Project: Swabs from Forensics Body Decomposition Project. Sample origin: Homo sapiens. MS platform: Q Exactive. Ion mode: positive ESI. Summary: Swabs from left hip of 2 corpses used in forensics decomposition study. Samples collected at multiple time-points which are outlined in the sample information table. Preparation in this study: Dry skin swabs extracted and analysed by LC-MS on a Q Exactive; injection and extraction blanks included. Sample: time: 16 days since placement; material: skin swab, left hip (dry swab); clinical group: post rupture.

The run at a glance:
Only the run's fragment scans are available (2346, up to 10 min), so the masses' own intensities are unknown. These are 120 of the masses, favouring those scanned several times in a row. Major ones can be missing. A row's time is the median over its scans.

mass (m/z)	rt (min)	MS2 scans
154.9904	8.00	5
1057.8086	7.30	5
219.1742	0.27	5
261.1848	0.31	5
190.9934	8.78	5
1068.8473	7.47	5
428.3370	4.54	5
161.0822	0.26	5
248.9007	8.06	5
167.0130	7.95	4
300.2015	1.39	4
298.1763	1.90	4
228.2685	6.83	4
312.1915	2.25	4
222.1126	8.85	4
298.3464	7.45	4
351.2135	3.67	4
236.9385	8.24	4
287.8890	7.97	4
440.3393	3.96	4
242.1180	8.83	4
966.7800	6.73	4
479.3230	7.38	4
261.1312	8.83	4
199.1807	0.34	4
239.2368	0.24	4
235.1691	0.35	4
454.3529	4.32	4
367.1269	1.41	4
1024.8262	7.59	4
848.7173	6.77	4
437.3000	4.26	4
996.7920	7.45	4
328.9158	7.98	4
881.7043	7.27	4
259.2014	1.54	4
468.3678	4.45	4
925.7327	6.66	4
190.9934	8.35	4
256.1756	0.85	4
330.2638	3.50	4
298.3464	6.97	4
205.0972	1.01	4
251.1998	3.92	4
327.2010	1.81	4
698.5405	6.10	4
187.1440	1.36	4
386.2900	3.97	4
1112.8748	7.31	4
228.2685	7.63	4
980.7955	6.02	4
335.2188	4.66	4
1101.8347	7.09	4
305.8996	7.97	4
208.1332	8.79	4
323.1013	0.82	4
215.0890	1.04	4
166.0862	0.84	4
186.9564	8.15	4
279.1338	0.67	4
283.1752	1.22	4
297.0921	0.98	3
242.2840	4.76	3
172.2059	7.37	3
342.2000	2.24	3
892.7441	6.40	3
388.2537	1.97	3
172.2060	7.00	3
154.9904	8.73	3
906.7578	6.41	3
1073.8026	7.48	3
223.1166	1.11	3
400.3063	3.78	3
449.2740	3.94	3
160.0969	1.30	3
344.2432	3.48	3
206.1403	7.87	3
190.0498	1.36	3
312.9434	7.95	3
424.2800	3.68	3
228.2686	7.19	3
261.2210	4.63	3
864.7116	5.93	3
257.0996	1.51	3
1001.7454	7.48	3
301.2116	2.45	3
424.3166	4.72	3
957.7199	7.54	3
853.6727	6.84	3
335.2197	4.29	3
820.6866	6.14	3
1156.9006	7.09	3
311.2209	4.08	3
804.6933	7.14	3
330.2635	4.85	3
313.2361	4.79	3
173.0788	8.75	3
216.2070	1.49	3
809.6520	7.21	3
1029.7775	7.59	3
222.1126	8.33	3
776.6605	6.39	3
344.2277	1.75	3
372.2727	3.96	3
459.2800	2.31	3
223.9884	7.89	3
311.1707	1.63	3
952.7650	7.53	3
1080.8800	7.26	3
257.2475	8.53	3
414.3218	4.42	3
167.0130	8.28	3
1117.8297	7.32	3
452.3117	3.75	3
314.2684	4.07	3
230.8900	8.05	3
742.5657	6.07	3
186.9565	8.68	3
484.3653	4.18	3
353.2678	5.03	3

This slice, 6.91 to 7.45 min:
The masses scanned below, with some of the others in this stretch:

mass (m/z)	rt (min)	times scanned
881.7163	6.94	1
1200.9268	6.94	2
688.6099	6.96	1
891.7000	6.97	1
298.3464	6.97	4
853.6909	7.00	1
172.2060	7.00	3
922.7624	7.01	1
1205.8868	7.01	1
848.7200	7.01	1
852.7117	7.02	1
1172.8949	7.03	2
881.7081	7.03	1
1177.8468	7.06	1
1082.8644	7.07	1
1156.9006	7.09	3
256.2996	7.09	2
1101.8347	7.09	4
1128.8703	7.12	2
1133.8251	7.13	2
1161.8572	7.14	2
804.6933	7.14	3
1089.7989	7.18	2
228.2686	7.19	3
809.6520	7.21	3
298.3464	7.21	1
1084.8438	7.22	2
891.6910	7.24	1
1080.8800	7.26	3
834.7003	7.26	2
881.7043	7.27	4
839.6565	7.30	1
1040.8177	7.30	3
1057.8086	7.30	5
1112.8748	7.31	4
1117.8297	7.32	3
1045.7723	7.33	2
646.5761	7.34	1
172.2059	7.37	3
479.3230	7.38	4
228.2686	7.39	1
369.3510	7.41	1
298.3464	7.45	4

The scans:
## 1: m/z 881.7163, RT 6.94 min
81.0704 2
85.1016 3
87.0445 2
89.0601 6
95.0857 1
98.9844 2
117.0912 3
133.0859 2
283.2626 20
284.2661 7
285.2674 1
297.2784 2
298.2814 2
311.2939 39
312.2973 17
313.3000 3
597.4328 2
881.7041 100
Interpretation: Low-mass fragments fit 89.0601 C4H9O2+, 87.0445 C4H7O2+, 85.1016 C6H13+. No formula scored well. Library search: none.

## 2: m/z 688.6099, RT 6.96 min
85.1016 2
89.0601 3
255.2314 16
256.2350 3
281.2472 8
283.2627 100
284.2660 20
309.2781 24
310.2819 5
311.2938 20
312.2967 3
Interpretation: C40H82NO7+; most likely C40H78O7 as [M+NH4]+. No structure assigned.
Annotated peaks:
  255.2314 C16H31O2+
  281.2472 C18H33O2+
  283.2627 C18H35O2+
  309.2781 C20H37O2+
  311.2938 C20H39O2+
Ranked candidates for C40H78O7 [M+NH4]+:
  CCCCCCCCCCCCCCCC(=O)OCCOCCOCCOCCOC(=O)CCCCCCCCCCCCCCC 45%
  CCCCCCCCCCCCCCCCCC(=O)OCCOCCOCCOCCOC(=O)CCCCCCCCCCCCC (in silico) 7%
  not listed 48%

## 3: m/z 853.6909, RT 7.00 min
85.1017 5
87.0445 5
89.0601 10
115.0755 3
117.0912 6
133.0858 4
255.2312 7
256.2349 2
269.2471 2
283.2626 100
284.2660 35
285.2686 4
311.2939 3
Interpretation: Low-mass fragments fit 89.0601 C4H9O2+, 87.0445 C4H7O2+. No formula scored well. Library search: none.

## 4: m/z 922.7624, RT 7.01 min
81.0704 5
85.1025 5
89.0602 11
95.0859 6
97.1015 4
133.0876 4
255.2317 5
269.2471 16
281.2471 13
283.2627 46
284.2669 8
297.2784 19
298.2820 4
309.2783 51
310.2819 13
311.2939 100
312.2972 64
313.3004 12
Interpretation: Low-mass fragments fit 95.0859 C7H11+, 89.0602 C4H9O2+. No formula scored well. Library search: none.

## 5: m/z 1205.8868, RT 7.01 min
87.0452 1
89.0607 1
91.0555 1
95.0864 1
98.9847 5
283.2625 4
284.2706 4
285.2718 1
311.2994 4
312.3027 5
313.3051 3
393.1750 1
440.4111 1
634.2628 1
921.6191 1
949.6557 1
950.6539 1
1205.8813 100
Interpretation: Low-mass fragments fit 95.0864 C7H11+, 89.0607 C4H9O2+. No formula scored well. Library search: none.

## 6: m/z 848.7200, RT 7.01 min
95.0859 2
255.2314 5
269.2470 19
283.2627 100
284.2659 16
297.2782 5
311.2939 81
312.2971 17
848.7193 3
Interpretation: [M+NH4]+ of C48H94O10; probably CCCCCCCCCCCCCCCCCC(=O)OCCOCCOCCOCCOCCOCCOCCOC(=O)CCCCCCCCCCCCCCC or a near isomer. Likely class: Glycerolipids.
Annotated peaks:
  255.2314 C16H31O2+
  269.2470 C17H33O2+
  283.2627 C18H35O2+
  297.2782 C19H37O2+
  311.2939 C20H39O2+
  848.7193 C48H98NO10+ precursor

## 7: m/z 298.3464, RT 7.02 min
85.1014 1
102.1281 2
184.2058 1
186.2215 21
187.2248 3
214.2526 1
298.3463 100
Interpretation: Ion formula C20H44N+; adduct and structure open. Likely class: Organonitrogen compounds.
Annotated peaks:
  102.1281 C6H16N+
  186.2215 C12H28N+
  214.2526 C14H32N+ (loss of C6H12)
  298.3463 C20H44N+ precursor

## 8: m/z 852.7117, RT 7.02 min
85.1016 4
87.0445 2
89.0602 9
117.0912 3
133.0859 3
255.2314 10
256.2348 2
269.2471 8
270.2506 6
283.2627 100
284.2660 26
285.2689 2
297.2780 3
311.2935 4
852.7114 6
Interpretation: C47H98NO11+; most likely C47H94O11 as [M+NH4]+. No structure assigned. Likely class: Fatty Acyls.
Annotated peaks:
  85.1016 C6H13+
  255.2314 C16H31O2+
  269.2471 C17H33O2+
  283.2627 C18H35O2+
  852.7114 C47H98NO11+ precursor
Ranked candidates for C47H94O11 [M+NH4]+:
  CCCCCCCCCCCCCCCC(=O)OCCOCCOCCOCCOCCOCCOCCOCCOCCOCCCCCCCCCCCCC 47%
  not listed 53%

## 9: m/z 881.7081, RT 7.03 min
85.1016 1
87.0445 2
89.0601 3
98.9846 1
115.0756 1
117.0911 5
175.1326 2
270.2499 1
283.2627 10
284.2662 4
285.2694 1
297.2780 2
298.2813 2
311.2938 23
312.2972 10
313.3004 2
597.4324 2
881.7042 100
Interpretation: Tentative composition C50H98NaO10+. This scan alone may not settle the call.
Annotated peaks:
  85.1016 C6H13+
  87.0445 C4H7O2+
  115.0756 C6H11O2+
  117.0911 C6H13O2+
  175.1326 C9H19O3+
  283.2627 C18H35O2+
  297.2780 C19H37O2+
  311.2938 C20H39O2+
  597.4324 C32H62NaO8+
  881.7042 C50H98NaO10+ precursor
Ranked candidates for C50H98O10 [M+Na]+:
  CCCCCCCCCCCCCCCCCC(=O)OCCOCCOCCOCCOCCOCCOCCOC(=O)CCCCCCCCCCCCCCCCC 28%
  CCCCCCCCCCCCCCCCCC(=O)OCC(COCCOCCOCCOCCOCCOC)OC(=O)CCCCCCCCCCCCCCCCC 3%
  not listed 69%

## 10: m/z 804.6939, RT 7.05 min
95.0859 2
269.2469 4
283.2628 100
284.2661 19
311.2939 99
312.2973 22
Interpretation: [M+NH4]+ of C46H90O9; probably CCCCCCCCCCCCCCCCCC(=O)OCCOCCOCCOCCOCCOCCOC(=O)CCCCCCCCCCCCCCC or a near isomer.
Annotated peaks:
  269.2469 C17H33O2+
  283.2628 C18H35O2+
  311.2939 C20H39O2+

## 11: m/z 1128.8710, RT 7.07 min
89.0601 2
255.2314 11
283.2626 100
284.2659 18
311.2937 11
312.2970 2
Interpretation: Tentative composition C60H122NO17+.
Annotated peaks:
  255.2314 C16H31O2+
  283.2626 C18H35O2+
  311.2937 C20H39O2+
Ranked candidates for C60H118O17 [M+NH4]+:
  CCCCCCCCCCCCCCCC(=O)OCCOCCOCCOCCOCCOCCOCCOCCOCCOCCOCCOCCOCCOCCOC(=O)CCCCCCCCCCCCCCC (in silico) 14%
  not listed 86%

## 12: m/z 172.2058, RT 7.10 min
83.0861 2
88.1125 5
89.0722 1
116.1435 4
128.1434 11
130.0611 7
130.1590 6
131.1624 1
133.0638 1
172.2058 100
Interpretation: C11H26N+; most likely C11H25N as [M+H]+. No structure assigned. Likely class: Organonitrogen compounds.
Annotated peaks:
  83.0861 C6H11+
  88.1125 C5H14N+ (loss of C6H12)
  116.1435 C7H18N+ (loss of C4H8)
  128.1434 C8H18N+ (loss of C3H8)
  130.1590 C8H20N+ (loss of C3H6)
  172.2058 C11H26N+ precursor

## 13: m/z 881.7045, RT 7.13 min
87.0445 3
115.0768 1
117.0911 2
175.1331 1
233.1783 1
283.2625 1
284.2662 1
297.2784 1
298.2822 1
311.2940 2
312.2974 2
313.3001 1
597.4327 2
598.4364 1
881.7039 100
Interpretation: C50H98NaO10+; most likely C50H98O10 as [M+Na]+. No structure assigned.
Annotated peaks:
  87.0445 C4H7O2+
  117.0911 C6H13O2+
  175.1331 C9H19O3+
  283.2625 C18H35O2+
  297.2784 C19H37O2+
  311.2940 C20H39O2+
  597.4327 C32H62NaO8+
  881.7039 C50H98NaO10+ precursor
Ranked candidates for C50H98O10 [M+Na]+:
  CCCCCCCCCCCCCCCCCC(=O)OCCOCCOCCOCCOCCOCCOCCOC(=O)CCCCCCCCCCCCCCCCC 45%
  CCCCCCCCCCCCCCCCCC(=O)OCC(COCCOCCOCCOCCOCCOC)OC(=O)CCCCCCCCCCCCCCCCC 4%
  not listed 51%

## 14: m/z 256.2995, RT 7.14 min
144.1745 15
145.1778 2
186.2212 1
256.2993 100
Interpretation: Ion formula C17H38N+; adduct and structure open. Likely class: Organonitrogen compounds.
Annotated peaks:
  144.1745 C9H22N+
  186.2212 C12H28N+ (loss of C5H10)
  256.2993 C17H38N+ precursor

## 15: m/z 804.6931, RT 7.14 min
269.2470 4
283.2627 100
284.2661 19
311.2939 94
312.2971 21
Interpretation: [M+NH4]+ of C46H90O9; probably CCCCCCCCCCCCCCCCCC(=O)OCCOCCOCCOCCOCCOCCOC(=O)CCCCCCCCCCCCCCC or a near isomer.
Annotated peaks:
  283.2627 C18H35O2+
  311.2939 C20H39O2+

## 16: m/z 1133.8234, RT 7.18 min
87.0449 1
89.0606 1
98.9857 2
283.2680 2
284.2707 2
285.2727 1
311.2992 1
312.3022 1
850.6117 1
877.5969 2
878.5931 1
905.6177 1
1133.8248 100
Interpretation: Low-mass fragments fit 89.0606 C4H9O2+, 87.0449 C4H7O2+. No formula scored well. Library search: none.

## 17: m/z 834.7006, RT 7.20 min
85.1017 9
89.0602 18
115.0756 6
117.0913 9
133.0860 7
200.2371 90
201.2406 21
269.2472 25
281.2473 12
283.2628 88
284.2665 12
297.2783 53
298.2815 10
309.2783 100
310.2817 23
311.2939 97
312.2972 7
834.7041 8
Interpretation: Low-mass fragments fit 117.0913 C6H13O2+, 89.0602 C4H9O2+, 85.1017 C6H13+. No formula scored well. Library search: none.

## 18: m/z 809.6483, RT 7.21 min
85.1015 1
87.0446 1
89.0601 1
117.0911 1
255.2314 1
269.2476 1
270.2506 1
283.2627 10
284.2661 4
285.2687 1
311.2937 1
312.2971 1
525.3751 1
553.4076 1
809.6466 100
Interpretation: [M+Na]+ of C46H90O9; a weak lead is CCCCCCCCCCCCCCCCCC(=O)OCCOCCOCCOCCOCCOCCOC(=O)CCCCCCCCCCCCCCC or something close to it. This ion alone may not settle the call.
Annotated peaks:
  85.1015 C6H13+
  87.0446 C4H7O2+
  117.0911 C6H13O2+
  255.2314 C16H31O2+
  269.2476 C17H33O2+
  283.2627 C18H35O2+
  311.2937 C20H39O2+
  525.3751 C28H54NaO7+
  553.4076 C30H58NaO7+
  809.6466 C46H90NaO9+ precursor

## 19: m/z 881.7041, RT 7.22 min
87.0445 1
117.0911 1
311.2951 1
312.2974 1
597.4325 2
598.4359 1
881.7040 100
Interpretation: C50H98NaO10+; most likely C50H98O10 as [M+Na]+. No structure assigned.
Annotated peaks:
  87.0445 C4H7O2+
  117.0911 C6H13O2+
  311.2951 C20H39O2+
  597.4325 C32H62NaO8+
  881.7040 C50H98NaO10+ precursor
Ranked candidates for C50H98O10 [M+Na]+:
  CCCCCCCCCCCCCCCCCC(=O)OCCOCCOCCOCCOCCOCCOCCOC(=O)CCCCCCCCCCCCCCCCC 45%
  CCCCCCCCCCCCCCCCCC(=O)OCC(COCCOCCOCCOCCOCCOC)OC(=O)CCCCCCCCCCCCCCCCC 4%
  not listed 51%

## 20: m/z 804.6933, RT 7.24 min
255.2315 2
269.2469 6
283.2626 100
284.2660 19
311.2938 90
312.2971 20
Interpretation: [M+NH4]+ of C46H90O9; probably CCCCCCCCCCCCCCCCCC(=O)OCCOCCOCCOCCOCCOCCOC(=O)CCCCCCCCCCCCCCC or a near isomer.
Annotated peaks:
  269.2469 C17H33O2+
  283.2626 C18H35O2+
  311.2938 C20H39O2+

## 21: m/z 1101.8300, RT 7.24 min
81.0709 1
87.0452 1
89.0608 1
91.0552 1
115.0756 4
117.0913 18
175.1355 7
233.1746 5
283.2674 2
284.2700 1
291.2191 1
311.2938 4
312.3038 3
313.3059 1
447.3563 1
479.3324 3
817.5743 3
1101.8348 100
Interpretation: Low-mass fragments fit 117.0913 C6H13O2+, 115.0756 C6H11O2+, 91.0552 C7H7+. No formula scored well. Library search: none.

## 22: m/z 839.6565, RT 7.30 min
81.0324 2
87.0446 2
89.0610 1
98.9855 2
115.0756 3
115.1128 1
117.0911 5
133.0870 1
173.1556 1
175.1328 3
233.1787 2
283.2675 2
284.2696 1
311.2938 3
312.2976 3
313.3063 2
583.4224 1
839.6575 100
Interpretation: Low-mass fragments fit 87.0446 C4H7O2+. No formula scored well. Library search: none.

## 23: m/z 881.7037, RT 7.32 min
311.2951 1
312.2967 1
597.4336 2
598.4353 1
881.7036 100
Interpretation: Tentative composition C50H98NaO10+. This scan alone may not settle the call.
Annotated peaks:
  311.2951 C20H39O2+
  597.4336 C32H62NaO8+
  881.7036 C50H98NaO10+ precursor
Ranked candidates for C50H98O10 [M+Na]+:
  CCCCCCCCCCCCCCCCCC(=O)OCCOCCOCCOCCOCCOCCOCCOC(=O)CCCCCCCCCCCCCCCCC 28%
  CCCCCCCCCCCCCCCCCC(=O)OCC(COCCOCCOCCOCCOCCOC)OC(=O)CCCCCCCCCCCCCCCCC 3%
  not listed 69%

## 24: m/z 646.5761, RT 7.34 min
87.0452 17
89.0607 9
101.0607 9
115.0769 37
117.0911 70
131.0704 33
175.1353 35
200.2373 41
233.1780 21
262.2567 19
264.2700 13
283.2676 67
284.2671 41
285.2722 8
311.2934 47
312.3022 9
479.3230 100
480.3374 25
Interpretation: Low-mass fragments fit 101.0607 C5H9O2+, 89.0607 C4H9O2+. No formula scored well. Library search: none.

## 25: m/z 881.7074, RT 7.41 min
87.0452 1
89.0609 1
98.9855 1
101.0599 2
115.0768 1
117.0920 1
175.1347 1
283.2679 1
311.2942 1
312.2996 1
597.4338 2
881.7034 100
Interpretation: Tentative composition C50H98NaO10+. This scan alone may not settle the call.
Annotated peaks:
  101.0599 C5H9O2+
  117.0920 C6H13O2+
  311.2942 C20H39O2+
  597.4338 C32H62NaO8+
  881.7034 C50H98NaO10+ precursor
Ranked candidates for C50H98O10 [M+Na]+:
  CCCCCCCCCCCCCCCCCC(=O)OCCOCCOCCOCCOCCOCCOCCOC(=O)CCCCCCCCCCCCCCCCC 28%
  CCCCCCCCCCCCCCCCCC(=O)OCC(COCCOCCOCCOCCOCCOC)OC(=O)CCCCCCCCCCCCCCCCC 3%
  not listed 69%

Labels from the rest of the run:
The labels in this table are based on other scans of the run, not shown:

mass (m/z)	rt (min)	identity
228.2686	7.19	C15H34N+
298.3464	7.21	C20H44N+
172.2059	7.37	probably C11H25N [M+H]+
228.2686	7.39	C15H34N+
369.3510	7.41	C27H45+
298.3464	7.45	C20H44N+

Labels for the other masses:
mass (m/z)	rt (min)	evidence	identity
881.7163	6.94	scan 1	unlabelled
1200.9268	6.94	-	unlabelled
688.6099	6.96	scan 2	probably C40H78O7 [M+NH4]+
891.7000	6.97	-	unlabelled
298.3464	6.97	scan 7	C20H44N+
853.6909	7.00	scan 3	unlabelled
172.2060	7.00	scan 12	probably C11H25N [M+H]+
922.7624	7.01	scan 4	unlabelled
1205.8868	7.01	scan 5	unlabelled
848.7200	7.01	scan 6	likely CCCCCCCCCCCCCCCCCC(=O)OCCOCCOCCOCCOCCOCCOCCOC(=O)CCCCCCCCCCCCCCC or an isomer, C48H94O10 [M+NH4]+, usually a lab contaminant
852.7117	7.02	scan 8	probably C47H94O11 [M+NH4]+
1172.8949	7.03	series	likely an ethoxylated polymer, one of a series with steps of C2H4O
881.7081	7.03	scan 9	tentatively C50H98NaO10+
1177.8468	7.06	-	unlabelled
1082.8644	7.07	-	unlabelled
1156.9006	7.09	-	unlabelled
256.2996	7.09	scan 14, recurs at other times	C17H38N+ (perhaps background, or a peak's tail)
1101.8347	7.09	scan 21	unlabelled
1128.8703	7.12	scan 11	tentatively C60H122NO17+, in a PEG-type series, so probably a contaminant
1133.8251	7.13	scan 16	unlabelled
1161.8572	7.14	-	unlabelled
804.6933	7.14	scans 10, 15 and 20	likely CCCCCCCCCCCCCCCCCC(=O)OCCOCCOCCOCCOCCOCCOC(=O)CCCCCCCCCCCCCCC or an isomer, C46H90O9 [M+NH4]+, usually a lab contaminant
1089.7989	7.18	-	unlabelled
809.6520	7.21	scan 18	tentatively CCCCCCCCCCCCCCCCCC(=O)OCCOCCOCCOCCOCCOCCOC(=O)CCCCCCCCCCCCCCC or an isomer, C46H90O9 [M+Na]+, usually a lab contaminant
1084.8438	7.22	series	likely an ethoxylated polymer, one of a series with steps of C2H4O
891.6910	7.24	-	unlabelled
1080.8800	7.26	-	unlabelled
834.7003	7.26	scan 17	unlabelled
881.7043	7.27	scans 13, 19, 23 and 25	probably C50H98O10 [M+Na]+
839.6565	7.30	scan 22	unlabelled
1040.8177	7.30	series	likely an ethoxylated polymer, one of a series with steps of C2H4O
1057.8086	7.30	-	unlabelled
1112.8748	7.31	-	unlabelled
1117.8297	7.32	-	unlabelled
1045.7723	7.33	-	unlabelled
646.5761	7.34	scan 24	unlabelled
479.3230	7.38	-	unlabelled